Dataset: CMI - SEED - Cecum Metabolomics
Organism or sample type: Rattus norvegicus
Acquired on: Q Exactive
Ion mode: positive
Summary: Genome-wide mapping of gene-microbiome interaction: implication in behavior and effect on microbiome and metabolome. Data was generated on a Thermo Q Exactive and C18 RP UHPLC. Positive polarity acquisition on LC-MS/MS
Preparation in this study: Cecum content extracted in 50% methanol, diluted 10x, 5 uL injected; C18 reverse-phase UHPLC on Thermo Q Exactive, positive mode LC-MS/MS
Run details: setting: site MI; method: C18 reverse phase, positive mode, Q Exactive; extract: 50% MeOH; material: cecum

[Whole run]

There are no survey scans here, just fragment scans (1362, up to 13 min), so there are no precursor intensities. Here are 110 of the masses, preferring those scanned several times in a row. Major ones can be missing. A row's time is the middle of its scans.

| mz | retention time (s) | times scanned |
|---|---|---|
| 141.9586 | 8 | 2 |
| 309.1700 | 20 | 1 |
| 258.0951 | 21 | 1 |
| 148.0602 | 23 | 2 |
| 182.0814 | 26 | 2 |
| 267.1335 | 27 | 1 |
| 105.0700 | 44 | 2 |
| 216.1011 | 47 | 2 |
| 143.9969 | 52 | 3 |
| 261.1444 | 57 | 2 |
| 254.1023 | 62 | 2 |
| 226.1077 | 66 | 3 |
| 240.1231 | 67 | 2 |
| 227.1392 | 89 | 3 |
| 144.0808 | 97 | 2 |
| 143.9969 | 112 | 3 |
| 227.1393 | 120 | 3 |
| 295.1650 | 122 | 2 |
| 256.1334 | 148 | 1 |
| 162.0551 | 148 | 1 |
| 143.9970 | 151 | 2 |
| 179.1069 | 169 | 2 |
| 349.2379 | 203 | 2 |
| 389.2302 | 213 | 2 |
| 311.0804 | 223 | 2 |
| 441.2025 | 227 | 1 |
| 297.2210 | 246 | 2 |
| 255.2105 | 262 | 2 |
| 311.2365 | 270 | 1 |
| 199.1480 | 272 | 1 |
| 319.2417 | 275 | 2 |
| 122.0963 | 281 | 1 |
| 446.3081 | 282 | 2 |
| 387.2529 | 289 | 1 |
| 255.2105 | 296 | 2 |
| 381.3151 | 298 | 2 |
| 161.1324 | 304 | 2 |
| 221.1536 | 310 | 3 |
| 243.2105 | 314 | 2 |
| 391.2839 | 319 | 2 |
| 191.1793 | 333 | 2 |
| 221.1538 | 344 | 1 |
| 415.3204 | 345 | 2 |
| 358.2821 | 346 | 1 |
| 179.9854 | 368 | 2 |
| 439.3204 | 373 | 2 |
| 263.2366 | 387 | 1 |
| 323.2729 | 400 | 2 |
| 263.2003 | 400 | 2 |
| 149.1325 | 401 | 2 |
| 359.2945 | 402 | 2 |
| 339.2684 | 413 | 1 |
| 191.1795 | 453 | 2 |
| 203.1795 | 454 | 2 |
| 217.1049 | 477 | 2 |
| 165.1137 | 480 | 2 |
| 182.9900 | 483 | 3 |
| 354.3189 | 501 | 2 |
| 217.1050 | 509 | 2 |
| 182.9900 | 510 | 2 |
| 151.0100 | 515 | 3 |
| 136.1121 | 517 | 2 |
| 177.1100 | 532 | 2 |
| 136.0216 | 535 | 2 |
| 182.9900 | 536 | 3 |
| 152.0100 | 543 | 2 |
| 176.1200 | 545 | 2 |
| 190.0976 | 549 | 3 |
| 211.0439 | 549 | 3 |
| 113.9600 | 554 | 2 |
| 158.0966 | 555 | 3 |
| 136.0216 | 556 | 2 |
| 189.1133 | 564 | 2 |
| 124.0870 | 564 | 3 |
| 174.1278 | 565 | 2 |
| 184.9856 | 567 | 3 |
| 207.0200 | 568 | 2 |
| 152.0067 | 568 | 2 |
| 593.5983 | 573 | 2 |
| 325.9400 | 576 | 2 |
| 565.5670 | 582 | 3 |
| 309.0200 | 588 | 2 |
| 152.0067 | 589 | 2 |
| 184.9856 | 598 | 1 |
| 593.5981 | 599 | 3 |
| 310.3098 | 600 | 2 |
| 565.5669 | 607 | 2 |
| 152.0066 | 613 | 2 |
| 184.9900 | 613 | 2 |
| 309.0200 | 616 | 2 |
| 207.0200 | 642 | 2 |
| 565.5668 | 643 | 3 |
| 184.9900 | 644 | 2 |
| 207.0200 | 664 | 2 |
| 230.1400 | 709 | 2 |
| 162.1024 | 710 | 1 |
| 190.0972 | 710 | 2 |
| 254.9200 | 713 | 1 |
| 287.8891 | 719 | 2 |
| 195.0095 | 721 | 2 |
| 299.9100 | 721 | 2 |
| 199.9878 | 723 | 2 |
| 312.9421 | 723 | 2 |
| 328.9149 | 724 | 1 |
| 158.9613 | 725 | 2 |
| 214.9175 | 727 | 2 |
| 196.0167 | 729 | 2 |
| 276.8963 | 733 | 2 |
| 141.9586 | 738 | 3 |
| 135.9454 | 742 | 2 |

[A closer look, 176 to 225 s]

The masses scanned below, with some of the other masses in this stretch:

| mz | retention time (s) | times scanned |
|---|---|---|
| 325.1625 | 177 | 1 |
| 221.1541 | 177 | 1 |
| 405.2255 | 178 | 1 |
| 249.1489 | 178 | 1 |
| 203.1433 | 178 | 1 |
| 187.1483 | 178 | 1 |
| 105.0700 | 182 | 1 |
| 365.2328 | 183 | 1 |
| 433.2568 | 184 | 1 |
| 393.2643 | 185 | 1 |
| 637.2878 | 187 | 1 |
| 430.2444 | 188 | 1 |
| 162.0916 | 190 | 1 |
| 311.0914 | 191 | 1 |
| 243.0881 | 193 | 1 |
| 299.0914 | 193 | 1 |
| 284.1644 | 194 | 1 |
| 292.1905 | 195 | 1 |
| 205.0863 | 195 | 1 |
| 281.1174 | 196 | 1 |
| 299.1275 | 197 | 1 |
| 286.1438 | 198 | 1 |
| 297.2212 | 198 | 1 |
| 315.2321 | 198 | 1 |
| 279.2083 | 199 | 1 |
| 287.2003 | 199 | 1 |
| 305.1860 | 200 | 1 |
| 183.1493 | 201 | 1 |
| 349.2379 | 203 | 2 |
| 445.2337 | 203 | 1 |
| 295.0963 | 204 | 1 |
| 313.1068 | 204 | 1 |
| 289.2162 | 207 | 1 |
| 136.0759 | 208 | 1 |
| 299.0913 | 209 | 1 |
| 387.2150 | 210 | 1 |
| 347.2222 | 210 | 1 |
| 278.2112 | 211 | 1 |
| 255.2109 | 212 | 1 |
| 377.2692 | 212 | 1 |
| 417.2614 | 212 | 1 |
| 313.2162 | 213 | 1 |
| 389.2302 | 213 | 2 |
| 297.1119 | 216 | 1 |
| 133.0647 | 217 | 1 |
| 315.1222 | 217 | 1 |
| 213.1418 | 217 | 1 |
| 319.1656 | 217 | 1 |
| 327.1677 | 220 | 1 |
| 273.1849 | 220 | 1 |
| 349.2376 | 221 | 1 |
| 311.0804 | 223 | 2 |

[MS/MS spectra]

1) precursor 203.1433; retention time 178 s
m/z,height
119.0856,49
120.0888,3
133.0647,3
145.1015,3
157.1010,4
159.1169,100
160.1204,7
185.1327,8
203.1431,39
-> Ion formula C14H19O+; adduct and structure open. Confidence 0.99.
Annotated peaks: 203.1431 precursor; 185.1327 C14H17+; 159.1169 C12H15+; 157.1010 C12H13+; 119.0856 C9H11+

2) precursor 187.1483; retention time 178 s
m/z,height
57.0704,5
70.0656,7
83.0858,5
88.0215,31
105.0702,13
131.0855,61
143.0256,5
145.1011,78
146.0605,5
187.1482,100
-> Ion formula C14H19+; adduct and structure open. Confidence 1.00.
Annotated peaks: 187.1482 precursor; 145.1011 C11H13+; 131.0855 C10H11+; 105.0702 C8H9+; 83.0858 C6H11+; 57.0704 C4H9+

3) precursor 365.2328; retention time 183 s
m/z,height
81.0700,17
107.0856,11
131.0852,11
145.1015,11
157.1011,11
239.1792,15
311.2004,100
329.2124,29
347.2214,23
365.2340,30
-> Ion C21H33O5+, likely [M+H]+ of C21H32O5; structure open. Confidence 0.84.
Chance of each structure for C21H32O5 [M+H]+: 3a,11b,21-Trihydroxy-20-oxo-5b-pregnan-18-al, CC12CCC(O)CC1CCC1C2C(O)CC2(C=O)C(C(=O)CO)CCC12 0.27; Tetrahydrocortisone, CC12CCC(O)CC1CCC1C2C(=O)CC2(C)C1CCC2(O)C(=O)CO 0.16; Tetrahydroaldosterone, CC12CCC(O)CC1CCC1C2C2CC3(C(O)O2)C(C(=O)CO)CCC13 0.05; something else 0.52
Annotated peaks: 365.2340 precursor; 347.2214 C21H31O4+; 329.2124 C21H29O3+; 311.2004 C21H27O2+; 239.1792 C18H23+; 157.1011 C12H13+; 145.1015 C11H13+; 131.0852 C10H11+; 107.0856 C8H11+; 81.0700 C6H9+

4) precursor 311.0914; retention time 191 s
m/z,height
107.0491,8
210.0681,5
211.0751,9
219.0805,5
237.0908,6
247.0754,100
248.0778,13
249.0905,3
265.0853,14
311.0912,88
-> Ion C18H15O5+, likely [M+H]+ of C18H14O5; structure open. Confidence 0.97.
Annotated peaks: 311.0912 precursor; 265.0853 C17H13O3+; 247.0754 C17H11O2+; 237.0908 C16H13O2+; 219.0805 C16H11O+; 211.0751 C14H11O2+; 107.0491 C7H7O+

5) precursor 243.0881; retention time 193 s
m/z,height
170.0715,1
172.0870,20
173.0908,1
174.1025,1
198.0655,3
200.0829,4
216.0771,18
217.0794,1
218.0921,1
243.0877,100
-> [M+H]+, C12H10N4O2, Cc1cc2nc3[nH]c(=O)[nH]c(=O)c3nc2cc1C, lumichrome [level 2] Stereochemistry is not determined.
Annotated peaks: 243.0877 precursor; 216.0771 C11H10N3O2+; 200.0829 C11H10N3O+; 198.0655 C11H8N3O+; 172.0870 C10H10N3+; 170.0715 C10H8N3+

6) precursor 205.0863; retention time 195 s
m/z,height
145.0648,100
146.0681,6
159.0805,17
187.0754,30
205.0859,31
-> Ion formula C12H13O3+; adduct and structure open. Confidence 1.00.
Annotated peaks: 205.0859 precursor; 187.0754 C12H11O2+; 159.0805 C11H11O+; 145.0648 C10H9O+

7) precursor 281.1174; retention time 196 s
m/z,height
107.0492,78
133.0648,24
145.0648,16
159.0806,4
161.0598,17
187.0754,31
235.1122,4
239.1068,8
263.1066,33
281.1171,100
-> Ion formula C18H17O3+; adduct and structure open. Confidence 1.00.
Annotated peaks: 281.1171 precursor; 263.1066 C18H15O2+; 239.1068 C16H15O2+; 235.1122 C17H15O+; 187.0754 C12H11O2+; 161.0598 C10H9O2+; 159.0806 C11H11O+; 145.0648 C10H9O+; 133.0648 C9H9O+; 107.0492 C7H7O+

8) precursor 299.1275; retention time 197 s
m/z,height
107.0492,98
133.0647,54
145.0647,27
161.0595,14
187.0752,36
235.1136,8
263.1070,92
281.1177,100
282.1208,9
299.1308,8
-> Level 2: Enterolactone | C18H18O4 | [M+H]+ | O=C1OCC(Cc2cccc(O)c2)C1Cc1cccc(O)c1.
Annotated peaks: 299.1308 precursor; 281.1177 C18H17O3+; 263.1070 C18H15O2+; 187.0752 C12H11O2+; 161.0595 C10H9O2+; 145.0647 C10H9O+; 133.0647 C9H9O+; 107.0492 C7H7O+ from *Cc1cccc(O)c1

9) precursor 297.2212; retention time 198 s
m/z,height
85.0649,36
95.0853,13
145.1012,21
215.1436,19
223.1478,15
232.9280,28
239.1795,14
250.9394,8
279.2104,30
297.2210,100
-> Ion formula C21H29O+; adduct and structure open. Confidence 0.96.
Chance of each structure: 7-Dehydropregnenolone, CC(=O)C1CCC2C3=CC=C4CC(O)CCC4(C)C3CCC12C as [M+H-H2O]+ 0.26; CC(=O)C1CCC2C3=CC=C4C=CCCC4(C)C3CCC12C as [M+H]+ 0.18; something else 0.56
Annotated peaks: 297.2210 precursor; 279.2104 C21H27+; 239.1795 C18H23+; 223.1478 C17H19+; 215.1436 C15H19O+; 145.1012 C11H13+; 95.0853 C7H11+; 85.0649 C5H9O+

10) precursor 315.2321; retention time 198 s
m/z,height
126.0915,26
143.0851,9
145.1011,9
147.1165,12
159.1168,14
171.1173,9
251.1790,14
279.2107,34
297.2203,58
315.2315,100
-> Ion formula C21H31O2+; adduct and structure open. Confidence 1.00. Class: Steroids and steroid derivatives.
Annotated peaks: 315.2315 precursor; 297.2203 C21H29O+; 279.2107 C21H27+; 251.1790 C19H23+; 171.1173 C13H15+; 159.1168 C12H15+; 147.1165 C11H15+; 145.1011 C11H13+; 143.0851 C11H11+

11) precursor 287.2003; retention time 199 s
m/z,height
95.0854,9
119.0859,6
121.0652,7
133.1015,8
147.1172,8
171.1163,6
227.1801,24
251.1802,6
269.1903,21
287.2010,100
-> Ion formula C19H27O2+; adduct and structure open. Confidence 0.99.
Chance of each structure for C19H26O2 [M+H]+: CC12CCC3C(CC(=O)C4CC=CCC43C)C1CCC2=O 0.09; CC12CCC3C(CC=C4C=CCCC43C)C1CCC(=O)O2 (in silico) 0.03; something else 0.88
Annotated peaks: 287.2010 precursor; 269.1903 C19H25O+; 251.1802 C19H23+; 227.1801 C17H23+; 171.1163 C13H15+; 147.1172 C11H15+; 133.1015 C10H13+; 121.0652 C8H9O+; 119.0859 C9H11+; 95.0854 C7H11+

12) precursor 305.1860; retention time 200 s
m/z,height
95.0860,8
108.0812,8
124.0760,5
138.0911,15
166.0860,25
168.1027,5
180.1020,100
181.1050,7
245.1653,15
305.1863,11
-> Ion formula C17H25N2O3+; adduct and structure open. Confidence 0.98.
Annotated peaks: 305.1863 precursor; 245.1653 C15H21N2O+; 180.1020 C10H14NO2+; 168.1027 C9H14NO2+; 166.0860 C9H12NO2+; 138.0911 C8H12NO+; 124.0760 C7H10NO+; 108.0812 C7H10N+; 95.0860 C7H11+

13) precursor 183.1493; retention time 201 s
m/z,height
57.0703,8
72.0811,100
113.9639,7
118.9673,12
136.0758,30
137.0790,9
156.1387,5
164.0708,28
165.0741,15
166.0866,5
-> Ion formula C10H19N2O+; adduct and structure open. Confidence 0.98.
Annotated peaks: 156.1387 C9H18NO+; 72.0811 C4H10N+; 57.0703 C4H9+

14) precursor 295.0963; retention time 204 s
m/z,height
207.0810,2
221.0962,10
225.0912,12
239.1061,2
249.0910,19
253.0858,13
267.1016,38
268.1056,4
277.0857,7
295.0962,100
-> Ion formula C18H15O4+; adduct and structure open. Confidence 1.00.
Annotated peaks: 295.0962 precursor; 277.0857 C18H13O3+; 267.1016 C17H15O3+; 253.0858 C16H13O3+; 249.0910 C17H13O2+; 239.1061 C16H15O2+; 225.0912 C15H13O2+; 221.0962 C16H13O+; 207.0810 C15H11O+

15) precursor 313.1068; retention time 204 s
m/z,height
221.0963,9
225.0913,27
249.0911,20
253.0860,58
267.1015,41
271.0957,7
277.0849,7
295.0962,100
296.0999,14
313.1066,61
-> Ion C18H17O5+, likely [M+H]+ of C18H16O5; structure open. Confidence 0.90.
Annotated peaks: 313.1066 precursor; 295.0962 C18H15O4+; 277.0849 C18H13O3+; 271.0957 C16H15O4+; 267.1015 C17H15O3+; 253.0860 C16H13O3+; 249.0911 C17H13O2+; 225.0913 C15H13O2+; 221.0963 C16H13O+

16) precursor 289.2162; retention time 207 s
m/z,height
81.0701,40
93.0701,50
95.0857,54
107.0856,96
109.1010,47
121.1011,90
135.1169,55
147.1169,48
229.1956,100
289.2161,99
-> Ion formula C19H29O2+; adduct and structure open. Confidence 1.00.
Chance of each structure: Oxandrolone, CC12COC(=O)CC1CCC1C2CCC2(C)C1CCC2(C)O as [M+H-H2O]+ 0.14; CC1(C)CCC2=C1CCC1C2CCC2CC(=O)OCC21C as [M+H]+ 0.09; something else 0.77
Annotated peaks: 289.2161 precursor; 229.1956 C17H25+; 147.1169 C11H15+; 135.1169 C10H15+; 121.1011 C9H13+; 109.1010 C8H13+; 107.0856 C8H11+; 95.0857 C7H11+; 93.0701 C7H9+; 81.0701 C6H9+

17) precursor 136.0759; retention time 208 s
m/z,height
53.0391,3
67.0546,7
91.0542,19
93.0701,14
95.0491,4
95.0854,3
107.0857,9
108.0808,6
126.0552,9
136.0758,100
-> Ion formula C8H10NO+; adduct and structure open. Confidence 1.00.
Annotated peaks: 136.0758 precursor; 108.0808 C7H10N+; 95.0491 C6H7O+; 93.0701 C7H9+; 91.0542 C7H7+; 67.0546 C5H7+; 53.0391 C4H5+

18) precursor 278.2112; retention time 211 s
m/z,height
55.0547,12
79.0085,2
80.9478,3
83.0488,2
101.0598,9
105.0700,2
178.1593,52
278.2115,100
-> Ion formula C17H28NO2+; adduct and structure open. Confidence 1.00.
Annotated peaks: 278.2115 precursor; 178.1593 C12H20N+; 105.0700 C8H9+; 101.0598 C5H9O2+; 55.0547 C4H7+

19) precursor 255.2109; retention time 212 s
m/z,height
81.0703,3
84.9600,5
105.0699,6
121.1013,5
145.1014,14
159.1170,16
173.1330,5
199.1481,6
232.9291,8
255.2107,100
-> Ion formula C19H27+; adduct and structure open. Confidence 0.94.
Chance of each structure: Androsterone, CC12CCC3C(CCC4CC(O)CCC43C)C1CCC2=O as [M+H-2H2O]+ 0.27; CC12C=CCC1C1C(O)CC3CC(O)CCC3(C)C1CC2 as [M+H-2H2O]+ 0.18; CC12C=CCC=C1CCC1C2=CCC2(C)CCCC12 as [M+H]+ 0.04; Cetadiol, CC12CCC3C(CC=C4CC(O)CCC43C)C1CC(O)C2 as [M+H-2H2O]+ 0.03; something else 0.48
Annotated peaks: 255.2107 precursor; 199.1481 C15H19+; 173.1330 C13H17+; 159.1170 C12H15+; 145.1014 C11H13+; 121.1013 C9H13+; 105.0699 C8H9+; 81.0703 C6H9+

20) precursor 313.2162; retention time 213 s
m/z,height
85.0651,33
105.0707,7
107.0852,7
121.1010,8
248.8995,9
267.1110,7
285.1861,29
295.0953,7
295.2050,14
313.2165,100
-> Ion formula C21H29O2+; adduct and structure open. Confidence 1.00. Class: Steroids and steroid derivatives.
Annotated peaks: 313.2165 precursor; 295.2050 C21H27O+; 285.1861 C19H25O2+; 121.1010 C9H13+; 107.0852 C8H11+; 105.0707 C8H9+; 85.0651 C5H9O+

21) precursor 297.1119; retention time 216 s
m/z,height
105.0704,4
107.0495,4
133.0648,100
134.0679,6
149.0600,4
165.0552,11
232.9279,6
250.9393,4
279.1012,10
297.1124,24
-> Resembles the [M+H-H2O]+ spectrum of Enterolactone (O=C1OCC(Cc2cccc(O)c2)C1Cc1cccc(O)c1, m/z 281.1172); the precursor differs by +O. 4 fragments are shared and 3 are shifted. Ion formula C18H17O4+. Reads as an extra oxygen (hydroxylated or oxidized form). The link is tentative.
Annotated peaks: 297.1124 precursor; 279.1012 C18H15O3+; 165.0552 C9H9O3+; 149.0600 C9H9O2+; 133.0648 C9H9O+; 107.0495 C7H7O+; 105.0704 C8H9+

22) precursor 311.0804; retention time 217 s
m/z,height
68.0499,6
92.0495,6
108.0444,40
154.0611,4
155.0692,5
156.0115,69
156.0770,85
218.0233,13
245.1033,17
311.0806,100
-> Sulfadimethoxine, C12H14N4O4S, [M+H]+, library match (level 2). SMILES COc1cc(NS(=O)(=O)c2ccc(N)cc2)nc(OC)n1 Could also be Sulfadoxine (COc1ncnc(NS(=O)(=O)c2ccc(N)cc2)c1OC).
Annotated peaks: 311.0806 precursor; 245.1033 C12H13N4O2+; 218.0233 C6H8N3O4S+; 156.0770 C6H10N3O2+; 156.0115 C6H6NO2S+; 154.0611 C6H8N3O2+; 108.0444 C6H6NO+; 92.0495 C6H6N+

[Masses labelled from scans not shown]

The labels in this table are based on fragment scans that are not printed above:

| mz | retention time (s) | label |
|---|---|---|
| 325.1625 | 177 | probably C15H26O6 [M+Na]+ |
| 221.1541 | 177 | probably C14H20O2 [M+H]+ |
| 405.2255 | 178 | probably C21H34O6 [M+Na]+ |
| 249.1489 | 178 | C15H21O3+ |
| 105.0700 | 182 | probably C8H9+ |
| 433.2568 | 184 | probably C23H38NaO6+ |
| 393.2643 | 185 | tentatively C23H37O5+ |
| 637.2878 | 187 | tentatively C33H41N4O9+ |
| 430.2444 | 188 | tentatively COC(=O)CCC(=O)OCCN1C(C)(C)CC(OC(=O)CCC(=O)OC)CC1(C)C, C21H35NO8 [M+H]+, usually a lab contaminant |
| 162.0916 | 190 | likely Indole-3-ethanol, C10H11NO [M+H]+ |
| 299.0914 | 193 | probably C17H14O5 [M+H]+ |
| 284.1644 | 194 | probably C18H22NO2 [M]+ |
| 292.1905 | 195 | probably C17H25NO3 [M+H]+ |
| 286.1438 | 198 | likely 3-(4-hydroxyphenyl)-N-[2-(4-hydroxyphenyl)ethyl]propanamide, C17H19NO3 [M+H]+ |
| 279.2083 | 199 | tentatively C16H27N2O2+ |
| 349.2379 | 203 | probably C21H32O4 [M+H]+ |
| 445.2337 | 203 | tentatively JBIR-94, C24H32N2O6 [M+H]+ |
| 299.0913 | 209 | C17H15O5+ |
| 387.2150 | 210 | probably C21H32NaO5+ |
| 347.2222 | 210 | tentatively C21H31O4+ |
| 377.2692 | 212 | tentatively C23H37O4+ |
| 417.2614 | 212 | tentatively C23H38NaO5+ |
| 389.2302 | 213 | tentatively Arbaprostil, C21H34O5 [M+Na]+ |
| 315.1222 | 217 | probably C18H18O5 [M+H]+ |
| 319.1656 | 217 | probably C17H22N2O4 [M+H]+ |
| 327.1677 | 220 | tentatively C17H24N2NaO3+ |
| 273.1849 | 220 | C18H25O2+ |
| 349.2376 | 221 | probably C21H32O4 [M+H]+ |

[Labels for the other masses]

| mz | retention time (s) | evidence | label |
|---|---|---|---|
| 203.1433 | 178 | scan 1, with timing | probably [M+H-H2O]+ of the molecule that gives 221.1541 (C14H20O2) |
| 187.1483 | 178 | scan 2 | C14H19+ |
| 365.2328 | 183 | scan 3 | probably C21H32O5 [M+H]+ |
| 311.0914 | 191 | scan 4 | probably C18H14O5 [M+H]+ |
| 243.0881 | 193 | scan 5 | putatively lumichrome, C12H10N4O2 [M+H]+ |
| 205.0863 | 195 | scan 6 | C12H13O3+ |
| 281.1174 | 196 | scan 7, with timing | probably [M+H-H2O]+ of the molecule that gives 299.1275 (putatively Enterolactone) |
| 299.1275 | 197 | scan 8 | putatively Enterolactone, C18H18O4 [M+H]+ |
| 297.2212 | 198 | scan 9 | C21H29O+ |
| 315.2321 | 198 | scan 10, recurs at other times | C21H31O2+ (perhaps background, or a peak's tail) |
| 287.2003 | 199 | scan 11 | C19H27O2+ |
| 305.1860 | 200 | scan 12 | C17H25N2O3+ |
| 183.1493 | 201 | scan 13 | C10H19N2O+ |
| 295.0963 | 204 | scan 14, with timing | probably [M+H-H2O]+ of the molecule that gives 313.1068 (C18H16O5) |
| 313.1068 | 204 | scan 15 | probably C18H16O5 [M+H]+ |
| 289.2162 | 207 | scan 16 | C19H29O2+ |
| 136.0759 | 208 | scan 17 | C8H10NO+ |
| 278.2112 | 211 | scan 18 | C17H28NO2+ |
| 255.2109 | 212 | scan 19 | C19H27+ |
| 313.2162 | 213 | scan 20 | C21H29O2+ |
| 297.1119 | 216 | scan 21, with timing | probably [M+H-H2O]+ of the molecule that gives 315.1222 (C18H18O5) |
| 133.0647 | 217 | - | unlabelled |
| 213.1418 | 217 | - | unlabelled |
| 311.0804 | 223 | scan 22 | putatively Sulfadimethoxine or an isomer, C12H14N4O4S [M+H]+, often an added standard |

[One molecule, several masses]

- At 177 s, 2 masses probably come from one molecule, C14H20O2: 221.1541 [M+H]+ and 203.1433 [M+H-H2O]+.
- At 197 s, 2 masses probably come from one molecule, putatively Enterolactone (C18H18O4): 299.1275 [M+H]+ and 281.1174 [M+H-H2O]+.
- At 204 s, 2 masses probably come from one molecule, C18H16O5: 313.1068 [M+H]+ and 295.0963 [M+H-H2O]+.
- At 217 s, 2 masses probably come from one molecule, C18H18O5: 315.1222 [M+H]+ and 297.1119 [M+H-H2O]+.